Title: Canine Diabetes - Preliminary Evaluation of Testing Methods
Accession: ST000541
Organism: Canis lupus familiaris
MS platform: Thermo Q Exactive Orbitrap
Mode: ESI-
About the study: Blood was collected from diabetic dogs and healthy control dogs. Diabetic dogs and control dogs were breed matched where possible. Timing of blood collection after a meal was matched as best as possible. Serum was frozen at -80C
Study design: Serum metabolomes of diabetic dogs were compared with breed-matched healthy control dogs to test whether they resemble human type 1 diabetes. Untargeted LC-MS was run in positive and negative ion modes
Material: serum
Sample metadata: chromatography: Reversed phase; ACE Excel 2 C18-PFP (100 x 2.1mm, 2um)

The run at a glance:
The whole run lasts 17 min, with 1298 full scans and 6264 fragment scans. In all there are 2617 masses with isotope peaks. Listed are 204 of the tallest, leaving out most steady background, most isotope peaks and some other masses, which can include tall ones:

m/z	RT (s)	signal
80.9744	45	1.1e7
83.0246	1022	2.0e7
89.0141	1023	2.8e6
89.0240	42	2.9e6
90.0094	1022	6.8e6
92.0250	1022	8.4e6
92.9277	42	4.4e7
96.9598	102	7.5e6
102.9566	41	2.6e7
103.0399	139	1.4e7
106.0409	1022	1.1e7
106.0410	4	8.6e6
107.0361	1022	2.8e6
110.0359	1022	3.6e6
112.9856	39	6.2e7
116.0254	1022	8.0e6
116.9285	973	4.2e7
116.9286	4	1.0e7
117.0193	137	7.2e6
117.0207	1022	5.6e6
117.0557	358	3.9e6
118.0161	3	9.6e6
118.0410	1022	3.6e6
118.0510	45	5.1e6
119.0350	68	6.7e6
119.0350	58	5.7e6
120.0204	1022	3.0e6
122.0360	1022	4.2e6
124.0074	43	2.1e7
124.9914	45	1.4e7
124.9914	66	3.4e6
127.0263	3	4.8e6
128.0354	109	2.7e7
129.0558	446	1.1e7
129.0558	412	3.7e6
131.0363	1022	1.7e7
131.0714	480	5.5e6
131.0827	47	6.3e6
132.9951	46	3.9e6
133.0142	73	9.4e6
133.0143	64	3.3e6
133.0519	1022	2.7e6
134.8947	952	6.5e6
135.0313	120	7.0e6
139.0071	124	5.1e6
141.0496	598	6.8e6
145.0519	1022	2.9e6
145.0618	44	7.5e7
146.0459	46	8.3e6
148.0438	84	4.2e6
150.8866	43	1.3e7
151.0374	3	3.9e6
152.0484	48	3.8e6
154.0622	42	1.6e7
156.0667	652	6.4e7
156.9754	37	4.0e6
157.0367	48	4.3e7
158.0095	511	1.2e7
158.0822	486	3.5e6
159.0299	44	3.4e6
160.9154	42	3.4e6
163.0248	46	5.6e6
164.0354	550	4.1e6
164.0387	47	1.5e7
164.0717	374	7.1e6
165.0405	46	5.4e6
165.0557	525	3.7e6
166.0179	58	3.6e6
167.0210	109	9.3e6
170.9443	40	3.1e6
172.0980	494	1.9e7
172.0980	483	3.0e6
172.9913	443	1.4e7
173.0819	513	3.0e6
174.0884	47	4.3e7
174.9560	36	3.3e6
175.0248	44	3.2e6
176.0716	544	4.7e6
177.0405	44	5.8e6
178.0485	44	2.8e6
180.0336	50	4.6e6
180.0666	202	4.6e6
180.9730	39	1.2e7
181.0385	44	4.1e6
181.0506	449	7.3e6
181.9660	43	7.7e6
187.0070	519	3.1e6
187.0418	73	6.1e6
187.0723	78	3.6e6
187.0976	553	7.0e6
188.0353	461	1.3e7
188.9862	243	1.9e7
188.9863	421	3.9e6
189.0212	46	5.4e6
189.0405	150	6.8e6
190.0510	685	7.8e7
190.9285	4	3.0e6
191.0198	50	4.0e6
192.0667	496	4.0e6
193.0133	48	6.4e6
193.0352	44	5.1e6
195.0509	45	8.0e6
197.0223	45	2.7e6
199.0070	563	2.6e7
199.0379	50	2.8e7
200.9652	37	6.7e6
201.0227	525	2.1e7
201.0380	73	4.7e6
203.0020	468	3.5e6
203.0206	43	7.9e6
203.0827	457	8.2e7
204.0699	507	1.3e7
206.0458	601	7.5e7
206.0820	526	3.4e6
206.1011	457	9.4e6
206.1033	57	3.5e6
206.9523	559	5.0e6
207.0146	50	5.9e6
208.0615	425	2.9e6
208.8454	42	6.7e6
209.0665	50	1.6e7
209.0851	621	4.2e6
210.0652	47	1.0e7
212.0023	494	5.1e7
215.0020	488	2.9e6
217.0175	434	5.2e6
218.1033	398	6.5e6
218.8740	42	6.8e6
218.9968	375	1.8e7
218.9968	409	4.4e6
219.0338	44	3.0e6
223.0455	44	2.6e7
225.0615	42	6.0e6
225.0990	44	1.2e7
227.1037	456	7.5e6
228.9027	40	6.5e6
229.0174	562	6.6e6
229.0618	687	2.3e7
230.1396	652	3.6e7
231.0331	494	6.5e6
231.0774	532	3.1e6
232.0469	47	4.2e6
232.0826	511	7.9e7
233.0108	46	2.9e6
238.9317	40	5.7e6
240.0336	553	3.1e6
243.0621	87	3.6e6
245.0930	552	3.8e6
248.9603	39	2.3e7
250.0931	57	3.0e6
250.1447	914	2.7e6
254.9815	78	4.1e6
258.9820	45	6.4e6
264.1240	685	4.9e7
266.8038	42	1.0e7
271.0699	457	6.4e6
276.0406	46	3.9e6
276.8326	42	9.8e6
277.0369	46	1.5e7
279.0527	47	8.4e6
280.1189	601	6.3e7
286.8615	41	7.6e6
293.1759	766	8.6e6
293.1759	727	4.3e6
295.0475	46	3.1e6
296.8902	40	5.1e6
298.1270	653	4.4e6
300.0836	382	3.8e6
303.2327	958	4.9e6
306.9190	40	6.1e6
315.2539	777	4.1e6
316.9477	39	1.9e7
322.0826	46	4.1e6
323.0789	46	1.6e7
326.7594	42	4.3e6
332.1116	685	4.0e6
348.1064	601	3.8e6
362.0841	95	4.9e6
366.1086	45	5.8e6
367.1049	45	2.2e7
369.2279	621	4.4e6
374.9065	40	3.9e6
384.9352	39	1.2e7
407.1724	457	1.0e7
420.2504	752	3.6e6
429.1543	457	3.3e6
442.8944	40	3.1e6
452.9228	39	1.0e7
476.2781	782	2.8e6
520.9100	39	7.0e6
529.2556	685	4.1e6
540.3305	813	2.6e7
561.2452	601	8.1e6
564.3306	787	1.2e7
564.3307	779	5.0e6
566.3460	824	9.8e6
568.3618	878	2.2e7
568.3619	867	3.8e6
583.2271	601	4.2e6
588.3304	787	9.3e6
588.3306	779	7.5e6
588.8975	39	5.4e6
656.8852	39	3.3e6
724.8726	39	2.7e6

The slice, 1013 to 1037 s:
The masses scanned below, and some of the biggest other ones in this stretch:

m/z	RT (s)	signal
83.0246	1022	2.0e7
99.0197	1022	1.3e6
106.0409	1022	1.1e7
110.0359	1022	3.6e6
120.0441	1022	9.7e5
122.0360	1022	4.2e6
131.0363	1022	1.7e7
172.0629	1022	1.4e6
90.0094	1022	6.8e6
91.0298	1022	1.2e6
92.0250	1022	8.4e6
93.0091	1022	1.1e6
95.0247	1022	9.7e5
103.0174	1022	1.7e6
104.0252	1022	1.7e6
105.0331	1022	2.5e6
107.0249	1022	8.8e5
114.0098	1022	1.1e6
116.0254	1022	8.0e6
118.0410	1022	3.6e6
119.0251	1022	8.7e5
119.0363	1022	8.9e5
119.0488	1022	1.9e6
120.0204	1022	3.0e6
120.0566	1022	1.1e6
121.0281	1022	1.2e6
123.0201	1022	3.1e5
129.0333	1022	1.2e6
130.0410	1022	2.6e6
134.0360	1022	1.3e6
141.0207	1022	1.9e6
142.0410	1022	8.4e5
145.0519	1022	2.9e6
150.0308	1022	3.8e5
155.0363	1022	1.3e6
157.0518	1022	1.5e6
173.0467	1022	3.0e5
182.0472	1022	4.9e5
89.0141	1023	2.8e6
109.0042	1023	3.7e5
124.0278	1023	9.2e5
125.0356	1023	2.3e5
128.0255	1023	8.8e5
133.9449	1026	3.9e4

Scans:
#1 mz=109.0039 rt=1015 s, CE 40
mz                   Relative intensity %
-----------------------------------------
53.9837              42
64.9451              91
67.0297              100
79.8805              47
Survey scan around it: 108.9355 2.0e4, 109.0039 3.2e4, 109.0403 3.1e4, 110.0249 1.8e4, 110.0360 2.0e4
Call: Reads as inorganic or metal-containing ion. The spectrum may be mixed.

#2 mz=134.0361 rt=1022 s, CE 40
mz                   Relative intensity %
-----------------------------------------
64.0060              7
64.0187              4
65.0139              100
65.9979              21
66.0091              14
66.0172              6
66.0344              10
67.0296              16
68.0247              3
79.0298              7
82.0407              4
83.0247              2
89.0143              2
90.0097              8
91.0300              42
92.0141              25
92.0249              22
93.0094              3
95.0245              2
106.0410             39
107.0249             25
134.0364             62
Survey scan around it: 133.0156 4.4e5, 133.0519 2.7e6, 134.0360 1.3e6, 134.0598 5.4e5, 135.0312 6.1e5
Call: Likely formula C6H5N3O ([M-H]-, ion C6H4N3O-).
Peaks:
- 65.0139 C3HN2-
- 65.9979 C3NO-
- 66.0344 C4H4N-
- 67.0296 C3H3N2-
- 79.0298 C4H3N2-
- 90.0097 C4N3-
- 91.0300 C5H3N2-
- 92.0249 C4H2N3-
- 106.0410 C5H4N3-
- 107.0249 C5H3N2O-
- 134.0364 C6H4N3O- precursor
Ranked candidates for C6H5N3O [M-H]-:
- 1H-pyrrolo[2,3-b][1,4]oxazin-6-imine, N=c1cc2[nH]ccoc-2n1: 0.08
- [1,2,4]triazolo[1,5-a]pyridin-7-ol, O=c1ccn2[nH]cnc2c1: 0.05
- 4H-pyrazolo[1,5-a]pyrimidin-5-one, Oc1ccn2nccc2n1: 0.04
- none of these: 0.83

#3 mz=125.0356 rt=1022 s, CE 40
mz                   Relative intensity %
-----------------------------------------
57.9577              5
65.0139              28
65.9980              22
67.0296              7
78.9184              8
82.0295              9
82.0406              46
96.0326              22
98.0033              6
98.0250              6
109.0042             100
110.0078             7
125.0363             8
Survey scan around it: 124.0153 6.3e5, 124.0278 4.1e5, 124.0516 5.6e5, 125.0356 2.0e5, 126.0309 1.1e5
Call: The ion is C5H5N2O2-.
Peaks:
- 65.0139 C3HN2-
- 65.9980 C3NO-
- 67.0296 C3H3N2-
- 82.0295 C4H4NO-
- 96.0326 C4H4N2O-•
- 98.0250 C4H4NO2-
- 109.0042 C4HN2O2-
- 125.0363 C5H5N2O2- precursor

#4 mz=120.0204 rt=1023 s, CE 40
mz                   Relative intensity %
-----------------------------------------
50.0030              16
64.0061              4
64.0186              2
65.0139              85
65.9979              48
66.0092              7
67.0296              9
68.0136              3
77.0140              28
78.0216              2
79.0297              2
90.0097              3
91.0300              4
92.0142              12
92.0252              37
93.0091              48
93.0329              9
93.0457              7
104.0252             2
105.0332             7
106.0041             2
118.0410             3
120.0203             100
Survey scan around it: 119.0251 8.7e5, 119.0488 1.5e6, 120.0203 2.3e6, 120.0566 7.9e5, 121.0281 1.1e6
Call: Likely formula C5H3N3O ([M-H]-, ion C5H2N3O-).
Peaks:
- 50.0030 C3N-
- 65.0139 C3HN2-
- 65.9979 C3NO-
- 77.0140 C4HN2-
- 92.0252 C4H2N3-
- 93.0091 C4HN2O-
- 120.0203 C5H2N3O- precursor

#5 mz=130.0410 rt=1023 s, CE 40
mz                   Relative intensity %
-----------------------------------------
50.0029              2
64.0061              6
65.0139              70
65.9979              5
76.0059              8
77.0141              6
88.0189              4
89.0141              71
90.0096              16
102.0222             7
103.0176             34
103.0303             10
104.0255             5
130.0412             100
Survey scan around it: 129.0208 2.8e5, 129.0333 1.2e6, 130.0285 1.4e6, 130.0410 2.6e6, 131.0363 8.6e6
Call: Likely formula C7H5N3 ([M-H]-, ion C7H4N3-).
Peaks:
- 65.0139 C3HN2-
- 76.0059 C4N2-•
- 77.0141 C4HN2-
- 90.0096 C4N3-
- 130.0412 C7H4N3- precursor
Ranked candidates for C7H5N3 [M-H]-:
- 2-(1,3-dihydropyrrol-2-ylidene)propanedinitrile, N#CC(C#N)=C1CC=CN1: 0.30
- 2-methylprop-1-ene-1,1,3-tricarbonitrile, CC(CC#N)=C(C#N)C#N: 0.10
- but-3-ene-1,1,1-tricarbonitrile, C=CCC(C#N)(C#N)C#N: 0.04
- none of these: 0.56

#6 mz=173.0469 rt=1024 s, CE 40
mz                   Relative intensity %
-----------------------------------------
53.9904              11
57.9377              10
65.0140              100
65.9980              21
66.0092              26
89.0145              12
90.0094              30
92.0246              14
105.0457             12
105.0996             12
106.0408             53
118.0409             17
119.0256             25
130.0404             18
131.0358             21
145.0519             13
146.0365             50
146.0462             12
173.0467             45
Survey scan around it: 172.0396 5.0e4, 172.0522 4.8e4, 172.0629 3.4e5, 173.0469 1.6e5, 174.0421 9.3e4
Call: Likely formula C8H6N4O ([M-H]-, ion C8H5N4O-).
Peaks:
- 65.0140 C3HN2-
- 65.9980 C3NO-
- 90.0094 C4N3-
- 92.0246 C4H2N3-
- 105.0457 C6H5N2-
- 106.0408 C5H4N3-
- 118.0409 C6H4N3-
- 130.0404 C7H4N3-
- 145.0519 C7H5N4-
- 146.0365 C7H4N3O-
- 173.0467 C8H5N4O- precursor

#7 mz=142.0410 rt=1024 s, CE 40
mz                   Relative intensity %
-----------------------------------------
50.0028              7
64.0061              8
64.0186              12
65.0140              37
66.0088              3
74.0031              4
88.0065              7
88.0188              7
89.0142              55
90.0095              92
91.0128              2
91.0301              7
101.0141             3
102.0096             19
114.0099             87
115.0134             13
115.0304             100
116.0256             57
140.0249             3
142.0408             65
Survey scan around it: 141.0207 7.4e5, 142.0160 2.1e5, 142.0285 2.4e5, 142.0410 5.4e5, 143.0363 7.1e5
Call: The ion is C8H4N3-.
Peaks:
- 50.0028 C3N-
- 64.0186 C4H2N-
- 65.0140 C3HN2-
- 90.0095 C4N3-
- 142.0408 C8H4N3- precursor

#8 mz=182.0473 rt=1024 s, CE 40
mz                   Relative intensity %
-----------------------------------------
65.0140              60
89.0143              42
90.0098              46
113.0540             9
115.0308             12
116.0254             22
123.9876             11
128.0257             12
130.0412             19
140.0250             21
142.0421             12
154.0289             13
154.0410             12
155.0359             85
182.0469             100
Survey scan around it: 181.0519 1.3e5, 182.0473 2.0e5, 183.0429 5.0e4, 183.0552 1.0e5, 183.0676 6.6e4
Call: The ion is C9H4N5-.
Peaks:
- 65.0140 C3HN2-
- 90.0098 C4N3-
- 182.0469 C9H4N5- precursor

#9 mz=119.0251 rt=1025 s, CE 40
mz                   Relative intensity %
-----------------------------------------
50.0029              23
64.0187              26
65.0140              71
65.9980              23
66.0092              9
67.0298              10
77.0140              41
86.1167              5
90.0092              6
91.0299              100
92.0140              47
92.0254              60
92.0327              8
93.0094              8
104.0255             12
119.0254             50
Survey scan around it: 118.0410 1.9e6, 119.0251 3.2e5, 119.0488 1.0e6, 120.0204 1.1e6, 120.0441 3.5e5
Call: The ion is C6H3N2O-.
Peaks:
- 50.0029 C3N-
- 64.0187 C4H2N-
- 65.0140 C3HN2-
- 65.9980 C3NO-
- 77.0140 C4HN2-
- 91.0299 C5H3N2-
- 93.0094 C4HN2O-
- 119.0254 C6H3N2O- precursor

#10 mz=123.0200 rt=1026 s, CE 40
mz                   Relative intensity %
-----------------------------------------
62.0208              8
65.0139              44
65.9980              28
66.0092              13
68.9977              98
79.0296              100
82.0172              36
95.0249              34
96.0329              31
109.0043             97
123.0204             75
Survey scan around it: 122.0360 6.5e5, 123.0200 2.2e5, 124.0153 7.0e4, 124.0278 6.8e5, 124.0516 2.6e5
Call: The ion is C5H3N2O2-.
Peaks:
- 65.0139 C3HN2-
- 65.9980 C3NO-
- 68.9977 C3HO2-
- 79.0296 C4H3N2-
- 82.0172 C3H2N2O-•
- 95.0249 C4H3N2O-
- 109.0043 C4HN2O2-
- 123.0204 C5H3N2O2- precursor

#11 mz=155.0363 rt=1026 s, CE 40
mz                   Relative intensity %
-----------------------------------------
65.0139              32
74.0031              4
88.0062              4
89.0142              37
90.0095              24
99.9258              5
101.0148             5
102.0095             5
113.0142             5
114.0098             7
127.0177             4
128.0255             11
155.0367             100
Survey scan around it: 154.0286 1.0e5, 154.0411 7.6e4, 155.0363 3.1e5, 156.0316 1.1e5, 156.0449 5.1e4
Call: The ion is C8H3N4-.
Peaks:
- 90.0095 C4N3-
- 155.0367 C8H3N4- precursor

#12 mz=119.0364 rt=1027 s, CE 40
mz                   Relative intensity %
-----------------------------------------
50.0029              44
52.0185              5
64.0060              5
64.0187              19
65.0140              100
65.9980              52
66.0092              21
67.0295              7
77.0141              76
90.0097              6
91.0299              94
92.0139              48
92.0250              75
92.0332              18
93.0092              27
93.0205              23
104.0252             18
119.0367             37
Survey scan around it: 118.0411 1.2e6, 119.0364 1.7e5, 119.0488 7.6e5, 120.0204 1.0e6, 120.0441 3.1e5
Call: Likely formula C5H4N4 ([M-H]-, ion C5H3N4-).
Peaks:
- 50.0029 C3N-
- 52.0185 C3H2N-
- 64.0187 C4H2N-
- 65.0140 C3HN2-
- 77.0141 C4HN2-
- 90.0097 C4N3-
- 92.0250 C4H2N3-
- 119.0367 C5H3N4- precursor

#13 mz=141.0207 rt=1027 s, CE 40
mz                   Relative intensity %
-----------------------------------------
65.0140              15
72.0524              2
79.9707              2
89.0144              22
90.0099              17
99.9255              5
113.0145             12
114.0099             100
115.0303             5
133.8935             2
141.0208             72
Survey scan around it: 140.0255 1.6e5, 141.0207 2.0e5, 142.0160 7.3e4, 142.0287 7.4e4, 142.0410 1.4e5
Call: Likely formula C7H2N4 ([M-H]-, ion C7HN4-).
Ranked candidates for C7H2N4 [M-H]-:
- cyclopropane-1,1,2,2-tetracarbonitrile, N#CC1(C#N)CC1(C#N)C#N: 0.08
- prop-1-ene-1,1,3,3-tetracarbonitrile, N#CC(C#N)=CC(C#N)C#N: 0.06
- prop-1-ene-1,1,2,3-tetracarbonitrile, N#CCC(C#N)=C(C#N)C#N: 0.06
- none of these: 0.80

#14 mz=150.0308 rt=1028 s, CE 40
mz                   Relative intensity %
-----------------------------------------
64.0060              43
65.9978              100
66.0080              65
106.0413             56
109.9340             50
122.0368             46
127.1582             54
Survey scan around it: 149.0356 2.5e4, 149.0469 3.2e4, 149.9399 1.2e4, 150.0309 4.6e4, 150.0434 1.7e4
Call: The ion is C6H4N3O2-.
Peaks:
- 64.0060 C3N2-•
- 65.9978 C3NO-
- 106.0413 C5H4N3-
- 122.0368 C5H4N3O-

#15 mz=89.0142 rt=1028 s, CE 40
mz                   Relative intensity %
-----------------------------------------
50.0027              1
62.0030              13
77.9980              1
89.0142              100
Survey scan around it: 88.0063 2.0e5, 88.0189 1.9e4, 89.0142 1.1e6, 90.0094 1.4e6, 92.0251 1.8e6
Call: The ion is C5HN2-. Possibly formed in the source.
Peaks:
- 50.0027 C3N-
- 62.0030 C4N-
- 89.0142 C5HN2- precursor

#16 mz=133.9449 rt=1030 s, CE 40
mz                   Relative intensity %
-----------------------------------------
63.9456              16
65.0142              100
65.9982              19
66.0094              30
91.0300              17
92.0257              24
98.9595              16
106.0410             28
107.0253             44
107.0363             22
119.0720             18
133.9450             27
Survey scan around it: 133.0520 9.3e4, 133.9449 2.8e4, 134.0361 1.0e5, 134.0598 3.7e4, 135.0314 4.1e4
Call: Unknown. The spectrum may be mixed.

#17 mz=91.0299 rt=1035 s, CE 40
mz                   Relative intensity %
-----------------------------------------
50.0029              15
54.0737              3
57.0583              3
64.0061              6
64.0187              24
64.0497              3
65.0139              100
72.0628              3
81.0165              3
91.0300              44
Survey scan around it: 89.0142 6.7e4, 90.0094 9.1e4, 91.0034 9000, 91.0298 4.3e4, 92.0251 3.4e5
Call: Ion formula probably C5H3N2-.
Peaks:
- 50.0029 C3N-
- 64.0187 C4H2N-
- 65.0139 C3HN2-
- 91.0300 C5H3N2- precursor
Ranked candidates for C5H4N2 [M-H]-:
- Pyrrole-2-carbonitrile, N#Cc1ccc[nH]1: 0.10
- cyclopropane-1,1-dicarbonitrile, N#CC1(C#N)CC1: 0.04
- 2-ethylidenepropanedinitrile, CC=C(C#N)C#N: 0.04
- none of these: 0.82

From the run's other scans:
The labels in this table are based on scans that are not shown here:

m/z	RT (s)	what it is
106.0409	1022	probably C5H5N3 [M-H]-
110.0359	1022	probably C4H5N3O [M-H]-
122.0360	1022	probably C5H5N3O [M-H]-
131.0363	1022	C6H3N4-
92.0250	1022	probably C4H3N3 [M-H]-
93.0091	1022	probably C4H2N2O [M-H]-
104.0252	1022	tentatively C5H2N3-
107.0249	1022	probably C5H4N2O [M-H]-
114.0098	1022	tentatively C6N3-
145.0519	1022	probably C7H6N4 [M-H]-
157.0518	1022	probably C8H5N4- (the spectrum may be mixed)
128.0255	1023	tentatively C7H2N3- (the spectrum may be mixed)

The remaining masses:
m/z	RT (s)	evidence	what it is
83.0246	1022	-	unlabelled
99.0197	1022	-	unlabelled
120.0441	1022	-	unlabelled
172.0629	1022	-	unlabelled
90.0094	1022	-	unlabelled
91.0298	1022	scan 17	tentatively C5H3N2-
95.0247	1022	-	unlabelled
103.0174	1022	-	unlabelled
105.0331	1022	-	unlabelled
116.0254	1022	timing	probably [M-H-H2O]- of the molecule that gives 134.0360 (C6H5N3O)
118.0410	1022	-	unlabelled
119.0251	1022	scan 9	C6H3N2O-
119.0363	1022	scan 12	probably C5H4N4 [M-H]-
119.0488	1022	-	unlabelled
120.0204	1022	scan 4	probably C5H3N3O [M-H]-
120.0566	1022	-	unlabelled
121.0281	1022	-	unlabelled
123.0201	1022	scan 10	C5H3N2O2-
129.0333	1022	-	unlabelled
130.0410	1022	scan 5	probably C7H5N3 [M-H]-
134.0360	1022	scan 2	probably C6H5N3O [M-H]-
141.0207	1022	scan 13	probably C7H2N4 [M-H]-
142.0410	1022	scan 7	C8H4N3-
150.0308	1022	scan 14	C6H4N3O2-
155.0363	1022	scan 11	C8H3N4-
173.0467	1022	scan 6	probably C8H6N4O [M-H]-
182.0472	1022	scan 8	C9H4N5-
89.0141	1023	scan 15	probably C5HN2-
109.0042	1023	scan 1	probably an inorganic or metal-containing ion
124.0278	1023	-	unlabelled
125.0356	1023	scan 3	C5H5N2O2-
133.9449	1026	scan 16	unlabelled

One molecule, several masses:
- At 1022 s, 2 masses probably come from one molecule, C6H5N3O: 134.0360 [M-H]- and 116.0254 [M-H-H2O]-.